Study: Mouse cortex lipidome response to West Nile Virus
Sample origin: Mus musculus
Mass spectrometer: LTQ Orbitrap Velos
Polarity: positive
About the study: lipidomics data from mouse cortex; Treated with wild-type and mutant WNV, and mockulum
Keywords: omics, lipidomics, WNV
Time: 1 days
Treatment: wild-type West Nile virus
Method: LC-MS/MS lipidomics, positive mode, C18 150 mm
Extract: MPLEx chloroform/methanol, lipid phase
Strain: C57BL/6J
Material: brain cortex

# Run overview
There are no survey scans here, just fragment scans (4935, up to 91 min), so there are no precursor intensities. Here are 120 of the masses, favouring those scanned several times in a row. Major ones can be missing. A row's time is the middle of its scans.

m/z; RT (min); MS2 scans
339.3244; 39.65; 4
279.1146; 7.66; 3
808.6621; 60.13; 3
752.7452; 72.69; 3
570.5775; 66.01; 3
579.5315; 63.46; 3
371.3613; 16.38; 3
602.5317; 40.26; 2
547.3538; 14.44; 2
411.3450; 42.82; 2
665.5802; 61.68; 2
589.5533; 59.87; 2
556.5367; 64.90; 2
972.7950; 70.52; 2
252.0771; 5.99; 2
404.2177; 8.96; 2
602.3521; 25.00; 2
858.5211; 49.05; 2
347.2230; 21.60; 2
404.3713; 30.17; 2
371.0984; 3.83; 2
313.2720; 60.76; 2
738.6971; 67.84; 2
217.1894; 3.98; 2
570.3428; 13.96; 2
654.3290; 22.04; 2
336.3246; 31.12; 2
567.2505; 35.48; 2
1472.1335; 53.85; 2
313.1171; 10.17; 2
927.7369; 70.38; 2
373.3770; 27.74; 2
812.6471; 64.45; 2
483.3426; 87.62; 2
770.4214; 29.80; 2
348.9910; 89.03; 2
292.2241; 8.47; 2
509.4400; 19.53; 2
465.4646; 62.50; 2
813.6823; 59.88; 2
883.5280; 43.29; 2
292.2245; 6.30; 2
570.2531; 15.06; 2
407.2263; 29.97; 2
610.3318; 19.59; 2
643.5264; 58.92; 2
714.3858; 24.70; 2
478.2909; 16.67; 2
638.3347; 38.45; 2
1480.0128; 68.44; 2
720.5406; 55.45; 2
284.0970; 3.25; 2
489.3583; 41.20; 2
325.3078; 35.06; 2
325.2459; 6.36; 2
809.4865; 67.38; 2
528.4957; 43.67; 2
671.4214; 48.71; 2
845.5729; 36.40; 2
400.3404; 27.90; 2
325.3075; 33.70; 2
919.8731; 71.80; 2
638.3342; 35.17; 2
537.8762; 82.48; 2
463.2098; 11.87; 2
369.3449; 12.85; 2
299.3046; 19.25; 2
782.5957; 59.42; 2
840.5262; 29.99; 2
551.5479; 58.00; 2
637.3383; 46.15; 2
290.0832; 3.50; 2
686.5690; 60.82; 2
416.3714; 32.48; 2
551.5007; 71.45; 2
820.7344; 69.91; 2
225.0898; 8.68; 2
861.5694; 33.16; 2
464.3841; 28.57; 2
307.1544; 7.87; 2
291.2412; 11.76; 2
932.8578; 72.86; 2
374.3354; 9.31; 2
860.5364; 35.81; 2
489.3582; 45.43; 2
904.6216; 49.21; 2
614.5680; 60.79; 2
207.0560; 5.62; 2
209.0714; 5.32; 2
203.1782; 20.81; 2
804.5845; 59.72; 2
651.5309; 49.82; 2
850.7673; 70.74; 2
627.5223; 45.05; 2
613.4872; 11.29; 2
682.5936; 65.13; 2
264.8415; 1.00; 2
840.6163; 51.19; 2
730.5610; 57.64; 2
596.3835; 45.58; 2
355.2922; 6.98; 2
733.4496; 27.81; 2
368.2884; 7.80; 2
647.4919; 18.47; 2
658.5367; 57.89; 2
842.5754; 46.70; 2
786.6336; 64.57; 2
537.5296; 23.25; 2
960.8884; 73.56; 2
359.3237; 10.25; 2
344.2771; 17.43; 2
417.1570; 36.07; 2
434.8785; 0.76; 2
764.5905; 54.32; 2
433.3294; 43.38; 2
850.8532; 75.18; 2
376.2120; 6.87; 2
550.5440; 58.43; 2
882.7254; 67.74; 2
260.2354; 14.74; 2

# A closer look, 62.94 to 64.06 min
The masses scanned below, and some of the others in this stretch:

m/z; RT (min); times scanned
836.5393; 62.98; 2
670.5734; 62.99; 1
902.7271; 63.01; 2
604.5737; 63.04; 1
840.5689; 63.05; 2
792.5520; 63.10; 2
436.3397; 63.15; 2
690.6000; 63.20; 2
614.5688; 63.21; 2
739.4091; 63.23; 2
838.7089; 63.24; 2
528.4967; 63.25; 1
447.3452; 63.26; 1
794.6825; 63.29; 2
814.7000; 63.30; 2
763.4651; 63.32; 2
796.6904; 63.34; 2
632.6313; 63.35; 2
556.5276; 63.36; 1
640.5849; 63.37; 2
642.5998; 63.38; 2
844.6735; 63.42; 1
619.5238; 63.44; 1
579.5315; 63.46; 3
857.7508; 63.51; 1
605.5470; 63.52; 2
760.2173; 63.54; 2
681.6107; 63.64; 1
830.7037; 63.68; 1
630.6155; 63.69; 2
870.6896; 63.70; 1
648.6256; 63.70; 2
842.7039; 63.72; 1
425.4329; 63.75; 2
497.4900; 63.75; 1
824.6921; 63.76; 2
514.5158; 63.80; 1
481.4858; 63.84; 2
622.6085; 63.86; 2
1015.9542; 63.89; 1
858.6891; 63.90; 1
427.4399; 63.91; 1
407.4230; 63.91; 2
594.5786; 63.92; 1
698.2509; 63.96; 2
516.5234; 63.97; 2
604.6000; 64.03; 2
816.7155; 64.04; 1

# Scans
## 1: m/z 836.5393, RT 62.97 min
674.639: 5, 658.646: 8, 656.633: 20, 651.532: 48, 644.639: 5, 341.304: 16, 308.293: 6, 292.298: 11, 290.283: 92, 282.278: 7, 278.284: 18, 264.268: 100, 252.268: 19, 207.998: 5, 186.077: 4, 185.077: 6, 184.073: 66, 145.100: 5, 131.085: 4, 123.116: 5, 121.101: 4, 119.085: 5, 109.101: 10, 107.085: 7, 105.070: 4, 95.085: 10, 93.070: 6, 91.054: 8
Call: PS 40:6, C46H78NO10P, [M+H]+; phosphatidylserine by its class-specific fragments. Sum composition; the individual chains are not resolved.
Fragment ions:
  91.054 C7H7+
  93.070 C7H9+
  95.085 C7H11+
  105.070 C8H9+
  107.085 C8H11+
  109.101 C8H13+
  119.085 C9H11+
  121.101 C9H13+
  123.116 C9H15+
  131.085 C10H11+
  145.100 C11H13+
  252.268 C17H34N+
  264.268 C18H34N+
  278.284 C19H36N+
  282.278 C18H36NO+
  290.283 C20H36N+
  292.298 C20H38N+
  308.293 C20H38NO+
  341.304 C21H41O3+

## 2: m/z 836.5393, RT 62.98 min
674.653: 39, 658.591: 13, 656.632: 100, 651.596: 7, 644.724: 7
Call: Ion formula probably C46H79NO10P+. A better scan would help confirm this. Some main peaks are unassigned, so the spectrum may be mixed.

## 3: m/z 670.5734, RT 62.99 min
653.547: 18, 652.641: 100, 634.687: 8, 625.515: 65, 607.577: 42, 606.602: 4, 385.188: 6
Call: Ion formula probably C43H76NO4+.

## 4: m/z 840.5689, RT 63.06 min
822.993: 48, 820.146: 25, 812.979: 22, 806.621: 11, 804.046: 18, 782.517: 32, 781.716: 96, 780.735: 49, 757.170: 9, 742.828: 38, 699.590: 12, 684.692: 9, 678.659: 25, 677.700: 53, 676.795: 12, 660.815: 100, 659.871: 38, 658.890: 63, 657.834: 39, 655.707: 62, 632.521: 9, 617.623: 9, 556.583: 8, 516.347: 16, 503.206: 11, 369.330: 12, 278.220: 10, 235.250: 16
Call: Ion formula probably C46H83NO10P+.

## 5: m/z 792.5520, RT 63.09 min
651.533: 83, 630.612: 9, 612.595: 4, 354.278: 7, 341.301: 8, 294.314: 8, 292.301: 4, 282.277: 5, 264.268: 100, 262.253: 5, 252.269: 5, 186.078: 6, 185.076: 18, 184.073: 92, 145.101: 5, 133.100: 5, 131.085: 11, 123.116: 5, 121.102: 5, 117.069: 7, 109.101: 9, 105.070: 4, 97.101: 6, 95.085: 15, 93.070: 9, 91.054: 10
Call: Composition C45H79NO8P+; not identified further. Likely class: Glycerophospholipids.
Fragment ions:
  91.054 C7H7+
  93.070 C7H9+
  95.085 C7H11+
  97.101 C7H13+
  105.070 C8H9+
  109.101 C8H13+
  117.069 C9H9+
  121.102 C9H13+
  123.116 C9H15+
  131.085 C10H11+
  133.100 C10H13+
  145.101 C11H13+
  184.073 C5H15NO4P+
  252.269 C17H34N+
  262.253 C18H32N+
  264.268 C18H34N+
  282.277 C18H36NO+
  292.301 C20H38N+
  294.314 C20H40N+
  354.278 C24H36NO+
  651.533 C43H71O4+

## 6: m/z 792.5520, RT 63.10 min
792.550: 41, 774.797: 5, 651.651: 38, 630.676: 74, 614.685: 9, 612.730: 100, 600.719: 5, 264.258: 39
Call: Composition C45H79NO8P+; not identified further. A better scan would help confirm this. Some main peaks are unassigned, so the spectrum may be mixed.

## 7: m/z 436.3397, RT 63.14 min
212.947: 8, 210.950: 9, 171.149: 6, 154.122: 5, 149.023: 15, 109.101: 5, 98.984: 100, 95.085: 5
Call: Ion formula probably C26H46NO4+. A better scan would help confirm this. Some main peaks are unassigned, so the spectrum may be mixed.

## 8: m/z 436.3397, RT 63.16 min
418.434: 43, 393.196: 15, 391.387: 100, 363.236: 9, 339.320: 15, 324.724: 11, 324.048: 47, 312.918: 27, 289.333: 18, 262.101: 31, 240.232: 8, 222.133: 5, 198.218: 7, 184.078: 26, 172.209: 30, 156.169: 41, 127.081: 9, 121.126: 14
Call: Ion formula probably C26H46NO4+. A better scan would help confirm this.

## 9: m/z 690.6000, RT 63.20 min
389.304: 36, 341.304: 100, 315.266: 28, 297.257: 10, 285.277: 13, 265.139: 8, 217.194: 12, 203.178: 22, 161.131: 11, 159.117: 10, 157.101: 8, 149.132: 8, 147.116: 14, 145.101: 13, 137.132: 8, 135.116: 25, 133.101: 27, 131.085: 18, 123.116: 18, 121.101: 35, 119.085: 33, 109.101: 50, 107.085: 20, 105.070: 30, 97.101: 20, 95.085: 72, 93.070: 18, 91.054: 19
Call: Ion formula probably C43H80NO5+.
Fragment ions:
  91.054 C7H7+
  93.070 C7H9+
  95.085 C7H11+
  97.101 C7H13+
  105.070 C8H9+
  107.085 C8H11+
  109.101 C8H13+
  119.085 C9H11+
  121.101 C9H13+
  123.116 C9H15+
  131.085 C10H11+
  133.101 C10H13+
  135.116 C10H15+
  137.132 C10H17+
  145.101 C11H13+
  147.116 C11H15+
  149.132 C11H17+
  157.101 C12H13+
  159.117 C12H15+
  161.131 C12H17+
  203.178 C15H23+
  217.194 C16H25+
  285.277 C18H37O2+
  297.257 C22H33+
  315.266 C22H35O+
  341.304 C21H41O3+
  389.304 C25H41O3+

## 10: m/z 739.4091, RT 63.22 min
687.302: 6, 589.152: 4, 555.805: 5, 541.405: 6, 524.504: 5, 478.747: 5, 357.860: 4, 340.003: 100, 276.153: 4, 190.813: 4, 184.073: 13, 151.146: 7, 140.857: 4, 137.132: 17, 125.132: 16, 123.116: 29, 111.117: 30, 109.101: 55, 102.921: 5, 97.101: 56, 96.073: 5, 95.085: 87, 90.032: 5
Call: By mass alone: 137.132 C10H17+, 125.132 C9H17+, 123.116 C9H15+, 111.117 C8H15+, 109.101 C8H13+, 97.101 C7H13+, 95.085 C7H11+. Formula: undetermined. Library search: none.

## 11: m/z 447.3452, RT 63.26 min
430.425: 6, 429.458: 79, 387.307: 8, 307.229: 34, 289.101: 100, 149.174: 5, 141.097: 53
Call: Ion formula probably C28H47O4+. A better scan would help confirm this. Some main peaks are unassigned, so the spectrum may be mixed.

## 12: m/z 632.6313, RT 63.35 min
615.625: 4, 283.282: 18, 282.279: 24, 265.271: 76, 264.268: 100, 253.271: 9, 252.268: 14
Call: Fragments are those of a ceramide. Mass fits Cer 18:1;O2/24:0, C42H83NO3, as [M+H-H2O]+. Double-bond positions are not determined.
Fragment ions:
  252.268 C17H34N+
  264.268 C18H34N+
  282.279 C18H36NO+

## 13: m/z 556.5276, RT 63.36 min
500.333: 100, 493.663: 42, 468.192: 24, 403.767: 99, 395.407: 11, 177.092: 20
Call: Ion formula probably C34H70NO4+. A better scan would help confirm this.

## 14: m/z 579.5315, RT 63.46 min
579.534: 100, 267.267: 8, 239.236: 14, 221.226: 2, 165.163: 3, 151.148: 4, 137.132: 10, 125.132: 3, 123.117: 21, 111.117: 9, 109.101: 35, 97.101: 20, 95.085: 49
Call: Composition C37H71O4+; not identified further. Likely class: Glycerolipids.
Fragment ions:
  95.085 C7H11+
  97.101 C7H13+
  109.101 C8H13+
  111.117 C8H15+
  123.117 C9H15+
  125.132 C9H17+
  137.132 C10H17+
  151.148 C11H19+
  165.163 C12H21+
  221.226 C16H29+
  239.236 C16H31O+
  267.267 C18H35O+
  579.534 C37H71O4+ precursor

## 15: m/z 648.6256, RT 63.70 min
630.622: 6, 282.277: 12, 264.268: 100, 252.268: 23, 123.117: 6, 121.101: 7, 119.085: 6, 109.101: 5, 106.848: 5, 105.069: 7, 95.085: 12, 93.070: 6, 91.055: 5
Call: Lipid: Cer 18:1;O2/24:1 (C42H81NO3, [M+H]+). Double-bond positions are not determined.
Fragment ions:
  91.055 C7H7+
  93.070 C7H9+
  95.085 C7H11+
  105.069 C8H9+
  109.101 C8H13+
  119.085 C9H11+
  121.101 C9H13+
  123.117 C9H15+
  252.268 C17H34N+
  264.268 C18H34N+
  282.277 C18H36NO+

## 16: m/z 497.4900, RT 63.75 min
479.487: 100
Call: Ion formula probably C32H65O3+.

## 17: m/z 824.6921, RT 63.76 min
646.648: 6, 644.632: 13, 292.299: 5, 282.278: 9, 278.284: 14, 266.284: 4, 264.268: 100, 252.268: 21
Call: [M+H]+ of HexCer 18:1;O2/25:1, C49H93NO8 (rule-based lipid annotation). Double-bond positions are not determined.
Fragment ions:
  252.268 C17H34N+
  264.268 C18H34N+
  266.284 C18H36N+
  278.284 C19H36N+
  282.278 C18H36NO+
  292.299 C20H38N+
  644.632 C43H82NO2+
  646.648 C43H84NO2+

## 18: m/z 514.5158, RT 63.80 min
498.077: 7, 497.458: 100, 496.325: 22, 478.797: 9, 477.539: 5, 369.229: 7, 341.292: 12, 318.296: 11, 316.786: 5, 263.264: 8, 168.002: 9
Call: Ion formula probably C32H68NO3+. A better scan would help confirm this. Some main peaks are unassigned, so the spectrum may be mixed.

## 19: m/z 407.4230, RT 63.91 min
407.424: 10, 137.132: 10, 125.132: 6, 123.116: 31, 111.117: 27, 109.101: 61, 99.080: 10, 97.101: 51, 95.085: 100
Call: Ion C28H55O+, likely [M+H]+ of C28H54O; structure open.
Fragment ions:
  95.085 C7H11+
  97.101 C7H13+
  99.080 C6H11O+
  109.101 C8H13+
  111.117 C8H15+
  123.116 C9H15+
  125.132 C9H17+
  137.132 C10H17+
  407.424 C28H55O+ precursor

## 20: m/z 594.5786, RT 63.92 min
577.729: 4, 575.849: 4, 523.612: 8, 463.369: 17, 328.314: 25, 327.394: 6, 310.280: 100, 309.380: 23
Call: Ion formula probably C38H76NO3+. Some main peaks are unassigned, so the spectrum may be mixed.

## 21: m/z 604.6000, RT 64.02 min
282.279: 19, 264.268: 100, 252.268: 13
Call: The fragments point to ceramide: Cer 18:1;O2/22:0, C40H79NO3, [M+H-H2O]+.
Fragment ions:
  252.268 C17H34N+
  264.268 C18H34N+
  282.279 C18H36NO+

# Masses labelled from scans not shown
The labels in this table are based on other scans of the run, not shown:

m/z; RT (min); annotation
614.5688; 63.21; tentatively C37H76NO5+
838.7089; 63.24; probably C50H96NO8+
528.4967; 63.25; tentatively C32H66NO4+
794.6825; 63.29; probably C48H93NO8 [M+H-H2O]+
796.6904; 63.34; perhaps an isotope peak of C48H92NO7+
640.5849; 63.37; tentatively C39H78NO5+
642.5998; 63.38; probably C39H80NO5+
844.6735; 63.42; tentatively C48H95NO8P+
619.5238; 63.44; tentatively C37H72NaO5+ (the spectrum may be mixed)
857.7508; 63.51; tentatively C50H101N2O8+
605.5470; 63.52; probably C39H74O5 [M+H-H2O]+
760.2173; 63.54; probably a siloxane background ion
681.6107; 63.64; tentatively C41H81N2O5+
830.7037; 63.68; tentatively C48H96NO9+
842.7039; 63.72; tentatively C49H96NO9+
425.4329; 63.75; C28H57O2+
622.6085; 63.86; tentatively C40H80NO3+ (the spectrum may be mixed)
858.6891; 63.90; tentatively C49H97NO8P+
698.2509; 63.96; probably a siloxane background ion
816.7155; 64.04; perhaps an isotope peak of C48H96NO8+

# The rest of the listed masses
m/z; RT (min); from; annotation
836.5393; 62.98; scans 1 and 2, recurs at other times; PS 40:6, C46H78NO10P [M+H]+ (perhaps background, or a peak's tail)
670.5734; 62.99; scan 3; tentatively C43H76NO4+
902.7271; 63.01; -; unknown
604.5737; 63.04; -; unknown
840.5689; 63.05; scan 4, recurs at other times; tentatively C46H83NO10P+ (perhaps background, or a peak's tail)
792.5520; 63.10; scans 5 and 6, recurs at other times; C45H79NO8P+ (perhaps background, or a peak's tail)
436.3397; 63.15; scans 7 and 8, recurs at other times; tentatively C26H46NO4+ (the spectrum may be mixed) (perhaps background, or a peak's tail)
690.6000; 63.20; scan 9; tentatively C43H80NO5+
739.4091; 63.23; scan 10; unknown
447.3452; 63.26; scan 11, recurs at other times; tentatively C28H47O4+ (the spectrum may be mixed) (perhaps background, or a peak's tail)
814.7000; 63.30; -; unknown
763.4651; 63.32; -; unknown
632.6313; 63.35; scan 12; Cer 18:1;O2/24:0, C42H83NO3 [M+H-H2O]+
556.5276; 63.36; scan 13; tentatively C34H70NO4+
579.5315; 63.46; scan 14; C37H71O4+
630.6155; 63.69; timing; probably [M+H-H2O]+ of the molecule that gives 648.6256 (Cer 18:1;O2/24:1)
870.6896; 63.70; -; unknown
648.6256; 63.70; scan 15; Cer 18:1;O2/24:1, C42H81NO3 [M+H]+
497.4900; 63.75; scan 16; tentatively C32H65O3+
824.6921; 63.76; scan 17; HexCer 18:1;O2/25:1, C49H93NO8 [M+H]+
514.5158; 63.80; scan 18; tentatively C32H68NO3+ (the spectrum may be mixed)
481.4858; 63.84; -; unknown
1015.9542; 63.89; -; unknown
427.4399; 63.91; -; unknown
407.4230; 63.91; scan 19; probably C28H54O [M+H]+
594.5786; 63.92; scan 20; tentatively C38H76NO3+ (the spectrum may be mixed)
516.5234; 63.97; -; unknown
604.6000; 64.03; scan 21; Cer 18:1;O2/22:0, C40H79NO3 [M+H-H2O]+

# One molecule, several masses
- At 63.70 min, 2 masses probably come from one molecule, Cer 18:1;O2/24:1 (C42H81NO3): 648.6256 [M+H]+ and 630.6155 [M+H-H2O]+.